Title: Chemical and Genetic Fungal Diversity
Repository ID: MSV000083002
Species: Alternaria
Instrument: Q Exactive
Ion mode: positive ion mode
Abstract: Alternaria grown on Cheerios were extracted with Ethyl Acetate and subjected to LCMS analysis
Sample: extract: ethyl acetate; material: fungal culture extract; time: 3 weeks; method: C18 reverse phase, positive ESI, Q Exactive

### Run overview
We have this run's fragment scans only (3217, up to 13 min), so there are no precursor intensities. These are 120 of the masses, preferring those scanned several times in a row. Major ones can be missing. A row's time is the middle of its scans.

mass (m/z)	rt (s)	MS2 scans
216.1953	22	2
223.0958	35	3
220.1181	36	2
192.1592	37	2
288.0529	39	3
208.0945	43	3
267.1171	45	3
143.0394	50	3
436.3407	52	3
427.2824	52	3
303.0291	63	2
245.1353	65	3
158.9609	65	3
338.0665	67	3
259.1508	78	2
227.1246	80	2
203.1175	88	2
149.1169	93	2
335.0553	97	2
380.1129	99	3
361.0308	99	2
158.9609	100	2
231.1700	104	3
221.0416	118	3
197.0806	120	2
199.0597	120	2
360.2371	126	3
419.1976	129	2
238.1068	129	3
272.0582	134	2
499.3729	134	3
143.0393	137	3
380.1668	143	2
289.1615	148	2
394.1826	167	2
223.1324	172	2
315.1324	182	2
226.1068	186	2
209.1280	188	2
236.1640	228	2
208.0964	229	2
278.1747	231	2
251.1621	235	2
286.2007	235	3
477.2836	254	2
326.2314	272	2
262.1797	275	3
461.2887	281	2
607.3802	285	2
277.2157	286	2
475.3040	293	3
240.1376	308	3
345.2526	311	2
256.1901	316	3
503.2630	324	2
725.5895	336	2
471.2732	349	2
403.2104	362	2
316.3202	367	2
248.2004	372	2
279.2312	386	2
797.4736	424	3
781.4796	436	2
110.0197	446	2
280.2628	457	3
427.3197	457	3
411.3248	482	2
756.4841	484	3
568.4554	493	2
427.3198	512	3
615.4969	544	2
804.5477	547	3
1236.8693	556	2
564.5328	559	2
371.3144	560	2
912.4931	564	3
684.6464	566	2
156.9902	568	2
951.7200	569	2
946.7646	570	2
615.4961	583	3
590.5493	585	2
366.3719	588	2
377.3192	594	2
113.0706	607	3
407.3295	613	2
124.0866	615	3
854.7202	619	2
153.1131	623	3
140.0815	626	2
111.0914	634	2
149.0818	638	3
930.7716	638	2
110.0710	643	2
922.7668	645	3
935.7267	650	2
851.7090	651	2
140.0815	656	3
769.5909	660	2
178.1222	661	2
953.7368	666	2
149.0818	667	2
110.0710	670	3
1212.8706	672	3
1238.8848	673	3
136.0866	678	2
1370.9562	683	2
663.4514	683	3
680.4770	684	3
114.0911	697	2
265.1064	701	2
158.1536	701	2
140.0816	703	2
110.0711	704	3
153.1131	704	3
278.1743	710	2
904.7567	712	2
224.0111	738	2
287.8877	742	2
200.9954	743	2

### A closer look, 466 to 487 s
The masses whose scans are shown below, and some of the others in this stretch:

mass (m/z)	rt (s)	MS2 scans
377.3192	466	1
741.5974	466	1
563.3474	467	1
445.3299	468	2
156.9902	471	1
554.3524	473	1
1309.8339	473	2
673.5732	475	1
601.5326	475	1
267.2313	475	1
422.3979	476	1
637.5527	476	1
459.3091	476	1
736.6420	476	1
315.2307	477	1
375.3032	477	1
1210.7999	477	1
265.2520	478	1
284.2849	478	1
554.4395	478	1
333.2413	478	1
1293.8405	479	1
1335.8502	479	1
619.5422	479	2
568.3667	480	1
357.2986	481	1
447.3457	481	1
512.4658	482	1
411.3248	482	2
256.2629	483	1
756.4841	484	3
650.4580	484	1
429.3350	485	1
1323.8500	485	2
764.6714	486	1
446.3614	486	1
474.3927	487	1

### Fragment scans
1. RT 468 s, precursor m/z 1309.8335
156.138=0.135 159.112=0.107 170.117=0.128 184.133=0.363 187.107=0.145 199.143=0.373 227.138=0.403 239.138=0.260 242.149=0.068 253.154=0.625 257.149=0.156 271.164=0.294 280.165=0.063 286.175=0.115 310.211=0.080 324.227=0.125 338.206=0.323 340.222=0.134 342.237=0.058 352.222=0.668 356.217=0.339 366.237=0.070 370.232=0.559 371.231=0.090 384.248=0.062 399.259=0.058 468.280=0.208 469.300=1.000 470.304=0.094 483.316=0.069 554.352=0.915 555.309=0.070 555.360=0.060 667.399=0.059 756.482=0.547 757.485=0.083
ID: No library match. No confident formula. Fragments with one fitting formula: 170.117 C9H16NO2+, 159.112 C7H15N2O2+, 156.138 C9H18NO+.

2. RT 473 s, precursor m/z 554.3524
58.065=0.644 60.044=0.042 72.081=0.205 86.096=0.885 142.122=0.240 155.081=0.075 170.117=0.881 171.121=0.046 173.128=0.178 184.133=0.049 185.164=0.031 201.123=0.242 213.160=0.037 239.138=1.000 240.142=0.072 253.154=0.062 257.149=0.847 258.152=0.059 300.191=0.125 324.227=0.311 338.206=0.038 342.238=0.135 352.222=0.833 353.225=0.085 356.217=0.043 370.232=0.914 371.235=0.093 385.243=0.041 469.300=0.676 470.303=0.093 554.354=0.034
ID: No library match. No confident formula. Fragments with one fitting formula: 173.128 C8H17N2O2+, 170.117 C9H16NO2+, 155.081 C7H11N2O2+, 142.122 C8H16NO+, 86.096 C5H12N+, 72.081 C4H10N+, 58.065 C3H8N+.

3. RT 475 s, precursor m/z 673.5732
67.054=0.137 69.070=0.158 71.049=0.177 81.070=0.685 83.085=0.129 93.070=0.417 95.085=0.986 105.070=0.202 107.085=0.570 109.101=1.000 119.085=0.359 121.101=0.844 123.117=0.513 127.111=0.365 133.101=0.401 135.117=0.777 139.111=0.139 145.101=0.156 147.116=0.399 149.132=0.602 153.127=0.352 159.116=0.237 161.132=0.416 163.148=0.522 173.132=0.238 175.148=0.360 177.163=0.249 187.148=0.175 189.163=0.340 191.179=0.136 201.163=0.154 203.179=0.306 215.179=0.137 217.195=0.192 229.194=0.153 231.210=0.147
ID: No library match. Ranked ion formulas (unconfirmed): C43H77O5+, score 0.44. Fragments with one fitting formula: 173.132 C13H17+, 163.148 C12H19+, 161.132 C12H17+, 159.116 C12H15+, 153.127 C10H17O+, 149.132 C11H17+, 147.116 C11H15+, 145.101 C11H13+, 139.111 C9H15O+, 135.117 C10H15+, 133.101 C10H13+, 127.111 C8H15O+, 123.117 C9H15+, 119.085 C9H11+, 109.101 C8H13+, 107.085 C8H11+, 105.070 C8H9+, 95.085 C7H11+, 93.070 C7H9+, 83.085 C6H11+, 81.070 C6H9+, 71.049 C4H7O+, 69.070 C5H9+, 67.054 C5H7+.

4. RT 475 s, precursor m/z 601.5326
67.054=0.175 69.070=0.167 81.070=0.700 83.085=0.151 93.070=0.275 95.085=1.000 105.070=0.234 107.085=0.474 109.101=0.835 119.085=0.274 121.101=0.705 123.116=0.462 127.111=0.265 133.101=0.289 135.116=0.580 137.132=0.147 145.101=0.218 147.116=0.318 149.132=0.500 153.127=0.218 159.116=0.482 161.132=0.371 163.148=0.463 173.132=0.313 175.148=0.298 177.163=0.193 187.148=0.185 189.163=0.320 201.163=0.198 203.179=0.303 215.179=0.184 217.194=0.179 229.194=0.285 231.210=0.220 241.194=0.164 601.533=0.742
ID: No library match. Ranked ion formulas (unconfirmed): C43H69O+, score 0.89. If right, neutral C43H68O, [M+H]+. Under C43H69O+: peaks explained: 241.194 C18H25+, 231.210 C17H27+, 229.194 C17H25+, 217.194 C16H25+, 215.179 C16H23+, 203.179 C15H23+, 201.163 C15H21+, 189.163 C14H21+, 187.148 C14H19+, 177.163 C13H21+, 175.148 C13H19+, 173.132 C13H17+, 163.148 C12H19+, 161.132 C12H17+, 159.116 C12H15+, 153.127 C10H17O+, 149.132 C11H17+, 147.116 C11H15+, 145.101 C11H13+, 137.132 C10H17+, 135.116 C10H15+, 133.101 C10H13+, 127.111 C8H15O+, 123.116 C9H15+, 119.085 C9H11+, 109.101 C8H13+, 107.085 C8H11+, 105.070 C8H9+, 95.085 C7H11+, 93.070 C7H9+, 83.085 C6H11+, 81.070 C6H9+, 69.070 C5H9+, 67.054 C5H7+.

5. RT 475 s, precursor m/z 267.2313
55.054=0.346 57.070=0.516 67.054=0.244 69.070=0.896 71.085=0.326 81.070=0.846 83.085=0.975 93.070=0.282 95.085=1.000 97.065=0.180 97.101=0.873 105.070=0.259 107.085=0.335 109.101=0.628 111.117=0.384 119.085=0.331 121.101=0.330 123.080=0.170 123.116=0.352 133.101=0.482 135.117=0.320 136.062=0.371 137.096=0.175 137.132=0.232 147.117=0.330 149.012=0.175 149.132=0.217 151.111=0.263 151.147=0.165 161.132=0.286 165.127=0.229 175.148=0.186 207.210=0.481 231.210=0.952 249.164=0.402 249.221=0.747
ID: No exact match. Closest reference: FA 18:2 ([M+H]+ 281.2475), shifted by -14.0157 (-CH2). Formula C17H30O2, [M+H]+. Most simply one CH2 fewer (demethylated form or lower homolog), position undetermined. The formula is firmer than the structure.
Peaks: m/z 249.221 C17H29O+; m/z 231.210 C17H27+; m/z 207.210 C15H27+; m/z 165.127 C11H17O+; m/z 151.147 C11H19+; m/z 151.111 C10H15O+; m/z 149.132 C11H17+; m/z 137.132 C10H17+; m/z 137.096 C9H13O+; m/z 135.117 C10H15+; m/z 133.101 C10H13+; m/z 123.116 C9H15+; m/z 123.080 C8H11O+; m/z 119.085 C9H11+; m/z 111.117 C8H15+; m/z 109.101 C8H13+; m/z 107.085 C8H11+; m/z 105.070 C8H9+; m/z 97.101 C7H13+; m/z 97.065 C6H9O+; m/z 95.085 C7H11+; m/z 93.070 C7H9+; m/z 83.085 C6H11+; m/z 81.070 C6H9+; m/z 71.085 C5H11+; m/z 69.070 C5H9+; m/z 67.054 C5H7+; m/z 57.070 C4H9+; m/z 55.054 C4H7+

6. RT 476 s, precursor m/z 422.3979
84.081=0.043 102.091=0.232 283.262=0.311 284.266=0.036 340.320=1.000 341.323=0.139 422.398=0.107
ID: The ion is C27H52NO2+. Estimated probability 0.96.
Peaks: m/z 422.398 C27H52NO2+ precursor; m/z 340.320 C21H42NO2+; m/z 283.262 C18H35O2+; m/z 102.091 C5H12NO+; m/z 84.081 C5H10N+

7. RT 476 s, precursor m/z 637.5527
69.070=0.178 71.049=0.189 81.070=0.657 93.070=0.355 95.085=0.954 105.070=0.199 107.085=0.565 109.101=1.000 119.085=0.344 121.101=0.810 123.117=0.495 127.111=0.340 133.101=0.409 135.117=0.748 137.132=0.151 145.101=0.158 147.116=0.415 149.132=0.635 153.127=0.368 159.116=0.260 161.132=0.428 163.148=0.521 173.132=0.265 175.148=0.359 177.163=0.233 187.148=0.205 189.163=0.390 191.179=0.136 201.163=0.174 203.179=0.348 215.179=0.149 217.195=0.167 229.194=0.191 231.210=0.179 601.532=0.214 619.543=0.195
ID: Formula C43H72O3 ([M+H]+), rings plus double bonds: 8. No structure assigned.
Peaks: m/z 619.543 C43H71O2+; m/z 601.532 C43H69O+; m/z 231.210 C17H27+; m/z 229.194 C17H25+; m/z 217.195 C16H25+; m/z 215.179 C16H23+; m/z 203.179 C15H23+; m/z 201.163 C15H21+; m/z 191.179 C14H23+; m/z 189.163 C14H21+; m/z 187.148 C14H19+; m/z 177.163 C13H21+; m/z 175.148 C13H19+; m/z 173.132 C13H17+; m/z 163.148 C12H19+; m/z 161.132 C12H17+; m/z 159.116 C12H15+; m/z 153.127 C10H17O+; m/z 149.132 C11H17+; m/z 147.116 C11H15+; m/z 145.101 C11H13+; m/z 137.132 C10H17+; m/z 135.117 C10H15+; m/z 133.101 C10H13+; m/z 127.111 C8H15O+; m/z 123.117 C9H15+; m/z 119.085 C9H11+; m/z 109.101 C8H13+; m/z 107.085 C8H11+; m/z 105.070 C8H9+; m/z 95.085 C7H11+; m/z 93.070 C7H9+; m/z 81.070 C6H9+; m/z 71.049 C4H7O+; m/z 69.070 C5H9+

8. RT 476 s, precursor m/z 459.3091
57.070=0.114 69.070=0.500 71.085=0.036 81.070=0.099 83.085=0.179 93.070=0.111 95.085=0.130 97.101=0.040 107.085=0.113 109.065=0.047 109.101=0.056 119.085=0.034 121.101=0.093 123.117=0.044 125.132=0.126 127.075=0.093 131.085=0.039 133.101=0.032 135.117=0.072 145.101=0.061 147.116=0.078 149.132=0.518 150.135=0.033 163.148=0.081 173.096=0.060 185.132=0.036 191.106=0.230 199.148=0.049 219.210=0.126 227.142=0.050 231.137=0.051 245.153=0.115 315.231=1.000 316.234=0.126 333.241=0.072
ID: The ion is C28H43O5+. Estimated probability 0.98.
Peaks: m/z 333.241 C21H33O3+; m/z 315.231 C21H31O2+; m/z 245.153 C16H21O2+; m/z 231.137 C15H19O2+; m/z 227.142 C16H19O+; m/z 219.210 C16H27+; m/z 199.148 C15H19+; m/z 191.106 C12H15O2+; m/z 173.096 C12H13O+; m/z 163.148 C12H19+; m/z 149.132 C11H17+; m/z 147.116 C11H15+; m/z 145.101 C11H13+; m/z 135.117 C10H15+; m/z 127.075 C7H11O2+; m/z 125.132 C9H17+; m/z 123.117 C9H15+; m/z 109.101 C8H13+; m/z 109.065 C7H9O+; m/z 107.085 C8H11+; m/z 95.085 C7H11+; m/z 93.070 C7H9+; m/z 83.085 C6H11+; m/z 81.070 C6H9+; m/z 69.070 C5H9+; m/z 57.070 C4H9+

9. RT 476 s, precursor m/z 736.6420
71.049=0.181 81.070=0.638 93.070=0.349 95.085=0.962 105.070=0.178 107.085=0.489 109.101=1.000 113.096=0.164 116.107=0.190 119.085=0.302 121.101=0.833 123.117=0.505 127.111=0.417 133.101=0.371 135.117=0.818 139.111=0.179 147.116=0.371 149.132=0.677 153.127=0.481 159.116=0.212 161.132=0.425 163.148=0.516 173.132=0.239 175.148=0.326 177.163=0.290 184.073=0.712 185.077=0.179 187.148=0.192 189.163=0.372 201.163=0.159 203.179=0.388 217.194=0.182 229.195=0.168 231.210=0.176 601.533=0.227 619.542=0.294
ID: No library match. Ranked ion formulas (unconfirmed): C45H86NO6+, score 0.84. Under C45H86NO6+: peaks explained: 619.542 C43H71O2+, 231.210 C17H27+, 229.195 C17H25+, 217.194 C16H25+, 203.179 C15H23+, 201.163 C15H21+, 189.163 C14H21+, 187.148 C14H19+, 177.163 C13H21+, 175.148 C13H19+, 173.132 C13H17+, 163.148 C12H19+, 161.132 C12H17+, 159.116 C12H15+, 153.127 C10H17O+, 149.132 C11H17+, 147.116 C11H15+, 139.111 C9H15O+, 135.117 C10H15+, 133.101 C10H13+, 127.111 C8H15O+, 123.117 C9H15+, 119.085 C9H11+, 113.096 C7H13O+, 109.101 C8H13+, 107.085 C8H11+, 105.070 C8H9+, 95.085 C7H11+, 93.070 C7H9+, 81.070 C6H9+, 71.049 C4H7O+.

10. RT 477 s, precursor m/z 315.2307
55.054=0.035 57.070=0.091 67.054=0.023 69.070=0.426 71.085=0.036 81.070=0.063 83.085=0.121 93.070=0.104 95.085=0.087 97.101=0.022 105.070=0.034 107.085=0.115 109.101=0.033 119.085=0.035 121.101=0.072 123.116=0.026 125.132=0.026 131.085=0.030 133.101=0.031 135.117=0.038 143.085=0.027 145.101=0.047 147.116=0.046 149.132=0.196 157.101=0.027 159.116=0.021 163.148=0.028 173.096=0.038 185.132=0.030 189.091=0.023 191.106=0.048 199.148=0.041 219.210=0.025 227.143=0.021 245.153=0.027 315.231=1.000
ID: The ion is C21H31O2+. Estimated probability 1.00.
Peaks: m/z 315.231 C21H31O2+ precursor; m/z 245.153 C16H21O2+; m/z 227.143 C16H19O+; m/z 219.210 C16H27+; m/z 199.148 C15H19+; m/z 191.106 C12H15O2+; m/z 189.091 C12H13O2+; m/z 185.132 C14H17+; m/z 173.096 C12H13O+; m/z 163.148 C12H19+; m/z 159.116 C12H15+; m/z 157.101 C12H13+; m/z 149.132 C11H17+; m/z 147.116 C11H15+; m/z 145.101 C11H13+; m/z 143.085 C11H11+; m/z 135.117 C10H15+; m/z 133.101 C10H13+; m/z 131.085 C10H11+; m/z 125.132 C9H17+; m/z 123.116 C9H15+; m/z 119.085 C9H11+; m/z 109.101 C8H13+; m/z 107.085 C8H11+; m/z 105.070 C8H9+; m/z 97.101 C7H13+; m/z 95.085 C7H11+; m/z 93.070 C7H9+; m/z 83.085 C6H11+; m/z 81.070 C6H9+; m/z 71.085 C5H11+; m/z 69.070 C5H9+; m/z 67.054 C5H7+; m/z 57.070 C4H9+; m/z 55.054 C4H7+

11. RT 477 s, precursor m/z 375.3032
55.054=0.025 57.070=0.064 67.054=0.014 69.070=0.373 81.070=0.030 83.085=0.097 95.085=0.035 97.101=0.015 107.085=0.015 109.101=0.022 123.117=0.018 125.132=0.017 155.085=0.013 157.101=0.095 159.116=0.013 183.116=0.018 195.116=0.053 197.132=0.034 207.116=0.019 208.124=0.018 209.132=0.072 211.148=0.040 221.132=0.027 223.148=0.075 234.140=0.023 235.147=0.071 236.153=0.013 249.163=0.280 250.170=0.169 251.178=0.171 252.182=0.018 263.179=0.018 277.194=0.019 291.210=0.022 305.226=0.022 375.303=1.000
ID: The ion is C28H39+. Estimated probability 1.00.
Peaks: m/z 375.303 C28H39+ precursor; m/z 305.226 C23H29+; m/z 291.210 C22H27+; m/z 277.194 C21H25+; m/z 263.179 C20H23+; m/z 251.178 C19H23+; m/z 250.170 C19H22+•; m/z 249.163 C19H21+; m/z 235.147 C18H19+; m/z 223.148 C17H19+; m/z 221.132 C17H17+; m/z 211.148 C16H19+; m/z 209.132 C16H17+; m/z 207.116 C16H15+; m/z 197.132 C15H17+; m/z 195.116 C15H15+; m/z 183.116 C14H15+; m/z 157.101 C12H13+; m/z 125.132 C9H17+; m/z 123.117 C9H15+; m/z 109.101 C8H13+; m/z 107.085 C8H11+; m/z 97.101 C7H13+; m/z 95.085 C7H11+; m/z 83.085 C6H11+; m/z 81.070 C6H9+; m/z 69.070 C5H9+; m/z 57.070 C4H9+; m/z 55.054 C4H7+

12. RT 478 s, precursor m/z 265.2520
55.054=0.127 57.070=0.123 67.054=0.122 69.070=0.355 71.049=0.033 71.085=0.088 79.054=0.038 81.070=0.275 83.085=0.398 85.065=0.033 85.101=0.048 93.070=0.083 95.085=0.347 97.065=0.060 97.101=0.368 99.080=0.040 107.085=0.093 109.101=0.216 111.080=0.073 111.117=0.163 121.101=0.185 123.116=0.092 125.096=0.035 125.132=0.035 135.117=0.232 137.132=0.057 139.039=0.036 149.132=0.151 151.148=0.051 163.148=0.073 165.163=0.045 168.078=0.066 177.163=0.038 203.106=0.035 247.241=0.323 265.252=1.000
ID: The ion is C18H33O+. Estimated probability 1.00.
Peaks: m/z 265.252 C18H33O+ precursor; m/z 247.241 C18H31+; m/z 177.163 C13H21+; m/z 165.163 C12H21+; m/z 163.148 C12H19+; m/z 151.148 C11H19+; m/z 149.132 C11H17+; m/z 137.132 C10H17+; m/z 135.117 C10H15+; m/z 125.132 C9H17+; m/z 125.096 C8H13O+; m/z 123.116 C9H15+; m/z 111.117 C8H15+; m/z 111.080 C7H11O+; m/z 109.101 C8H13+; m/z 107.085 C8H11+; m/z 99.080 C6H11O+; m/z 97.101 C7H13+; m/z 97.065 C6H9O+; m/z 95.085 C7H11+; m/z 93.070 C7H9+; m/z 85.101 C6H13+; m/z 85.065 C5H9O+; m/z 83.085 C6H11+; m/z 81.070 C6H9+; m/z 79.054 C6H7+; m/z 71.085 C5H11+; m/z 71.049 C4H7O+; m/z 69.070 C5H9+; m/z 67.054 C5H7+; m/z 57.070 C4H9+; m/z 55.054 C4H7+

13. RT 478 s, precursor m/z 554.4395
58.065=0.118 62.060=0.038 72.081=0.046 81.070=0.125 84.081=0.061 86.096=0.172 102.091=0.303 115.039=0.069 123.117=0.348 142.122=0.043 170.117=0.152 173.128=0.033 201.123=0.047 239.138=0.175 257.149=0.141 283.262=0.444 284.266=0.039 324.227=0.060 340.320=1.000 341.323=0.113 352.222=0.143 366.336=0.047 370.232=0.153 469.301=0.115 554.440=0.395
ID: The ion is C32H60NO6+. Estimated probability 0.96.
Peaks: m/z 554.440 C32H60NO6+ precursor; m/z 366.336 C23H44NO2+; m/z 340.320 C21H42NO2+; m/z 283.262 C18H35O2+; m/z 170.117 C9H16NO2+; m/z 142.122 C8H16NO+; m/z 123.117 C9H15+; m/z 115.039 C5H7O3+; m/z 102.091 C5H12NO+; m/z 86.096 C5H12N+; m/z 84.081 C5H10N+; m/z 81.070 C6H9+; m/z 72.081 C4H10N+; m/z 58.065 C3H8N+

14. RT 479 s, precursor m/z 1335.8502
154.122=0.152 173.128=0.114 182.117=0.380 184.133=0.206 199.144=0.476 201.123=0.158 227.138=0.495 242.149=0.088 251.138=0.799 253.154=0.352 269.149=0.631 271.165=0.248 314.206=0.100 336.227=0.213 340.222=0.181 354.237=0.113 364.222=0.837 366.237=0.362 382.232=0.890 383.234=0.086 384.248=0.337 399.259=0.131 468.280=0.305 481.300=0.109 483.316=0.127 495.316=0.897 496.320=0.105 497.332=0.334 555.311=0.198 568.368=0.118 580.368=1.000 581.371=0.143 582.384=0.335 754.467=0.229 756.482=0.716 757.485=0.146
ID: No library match. No confident formula. Fragments with one fitting formula: 173.128 C8H17N2O2+, 154.122 C9H16NO+.

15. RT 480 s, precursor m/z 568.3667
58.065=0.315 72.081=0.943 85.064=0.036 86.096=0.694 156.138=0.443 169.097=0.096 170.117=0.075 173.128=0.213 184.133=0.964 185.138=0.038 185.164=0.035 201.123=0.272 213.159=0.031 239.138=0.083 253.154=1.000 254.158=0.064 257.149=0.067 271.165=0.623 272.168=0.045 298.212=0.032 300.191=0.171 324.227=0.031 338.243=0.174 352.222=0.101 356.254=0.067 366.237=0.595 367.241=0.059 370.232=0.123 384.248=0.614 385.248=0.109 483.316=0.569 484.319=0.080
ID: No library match. No confident formula. Fragments with one fitting formula: 173.128 C8H17N2O2+, 170.117 C9H16NO2+, 169.097 C8H13N2O2+, 156.138 C9H18NO+, 86.096 C5H12N+, 72.081 C4H10N+, 58.065 C3H8N+.

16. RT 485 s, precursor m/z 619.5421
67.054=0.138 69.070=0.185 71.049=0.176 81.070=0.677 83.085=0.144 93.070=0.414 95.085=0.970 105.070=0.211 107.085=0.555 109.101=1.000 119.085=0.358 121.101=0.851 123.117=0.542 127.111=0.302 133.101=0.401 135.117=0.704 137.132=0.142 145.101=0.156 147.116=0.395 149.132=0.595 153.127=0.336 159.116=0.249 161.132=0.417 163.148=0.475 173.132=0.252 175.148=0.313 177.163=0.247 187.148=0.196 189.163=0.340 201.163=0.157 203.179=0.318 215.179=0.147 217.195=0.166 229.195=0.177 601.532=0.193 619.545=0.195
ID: Elutes with scan 7, and together they fit one molecule, C43H72O3, as [M+H]+ there and [M+H-H2O]+ here. So this ion is probably C43H71O2+.
Peaks: m/z 619.545 C43H71O2+ precursor; m/z 601.532 C43H69O+; m/z 229.195 C17H25+; m/z 217.195 C16H25+; m/z 215.179 C16H23+; m/z 203.179 C15H23+; m/z 201.163 C15H21+; m/z 189.163 C14H21+; m/z 187.148 C14H19+; m/z 177.163 C13H21+; m/z 175.148 C13H19+; m/z 173.132 C13H17+; m/z 163.148 C12H19+; m/z 161.132 C12H17+; m/z 159.116 C12H15+; m/z 153.127 C10H17O+; m/z 149.132 C11H17+; m/z 147.116 C11H15+; m/z 145.101 C11H13+; m/z 137.132 C10H17+; m/z 135.117 C10H15+; m/z 133.101 C10H13+; m/z 127.111 C8H15O+; m/z 123.117 C9H15+; m/z 119.085 C9H11+; m/z 109.101 C8H13+; m/z 107.085 C8H11+; m/z 105.070 C8H9+; m/z 95.085 C7H11+; m/z 93.070 C7H9+; m/z 83.085 C6H11+; m/z 81.070 C6H9+; m/z 71.049 C4H7O+; m/z 69.070 C5H9+; m/z 67.054 C5H7+

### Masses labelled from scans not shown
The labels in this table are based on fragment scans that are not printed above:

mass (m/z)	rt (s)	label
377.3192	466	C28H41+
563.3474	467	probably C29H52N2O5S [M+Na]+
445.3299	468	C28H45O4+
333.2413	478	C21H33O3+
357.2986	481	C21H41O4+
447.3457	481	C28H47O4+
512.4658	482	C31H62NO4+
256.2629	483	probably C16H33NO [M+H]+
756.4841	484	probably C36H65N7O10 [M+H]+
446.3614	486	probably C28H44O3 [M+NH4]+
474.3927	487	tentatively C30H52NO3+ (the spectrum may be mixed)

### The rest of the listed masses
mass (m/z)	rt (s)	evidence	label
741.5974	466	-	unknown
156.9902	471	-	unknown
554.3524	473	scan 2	unknown
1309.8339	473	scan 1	unknown
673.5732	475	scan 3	unknown
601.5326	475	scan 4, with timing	probably [M+H-2H2O]+ of the molecule that gives 637.5527 (C43H72O3)
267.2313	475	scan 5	probably C17H30O2 [M+H]+
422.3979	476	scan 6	C27H52NO2+
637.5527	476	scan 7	probably C43H72O3 [M+H]+
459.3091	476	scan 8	C28H43O5+
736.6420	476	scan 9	unknown
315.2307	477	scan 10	C21H31O2+
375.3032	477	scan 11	C28H39+
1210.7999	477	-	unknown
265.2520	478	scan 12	C18H33O+
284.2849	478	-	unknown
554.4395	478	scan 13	C32H60NO6+
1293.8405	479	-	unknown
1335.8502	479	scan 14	unknown
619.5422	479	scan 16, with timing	probably [M+H-H2O]+ of the molecule that gives 637.5527 (C43H72O3)
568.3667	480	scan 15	unknown
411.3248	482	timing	probably [M+H-H2O]+ of the molecule that gives 446.3614 (C28H44O3)
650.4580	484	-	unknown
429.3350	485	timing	probably [M+H]+ of the molecule that gives 446.3614 (C28H44O3)
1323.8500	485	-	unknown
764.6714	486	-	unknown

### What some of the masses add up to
- At 476 s, 3 masses probably come from one molecule, C43H72O3: 637.5527 [M+H]+, 619.5422 [M+H-H2O]+ and 601.5326 [M+H-2H2O]+.
- At 486 s, 3 masses probably come from one molecule, C28H44O3: 446.3614 [M+NH4]+, 429.3350 [M+H]+ and 411.3248 [M+H-H2O]+.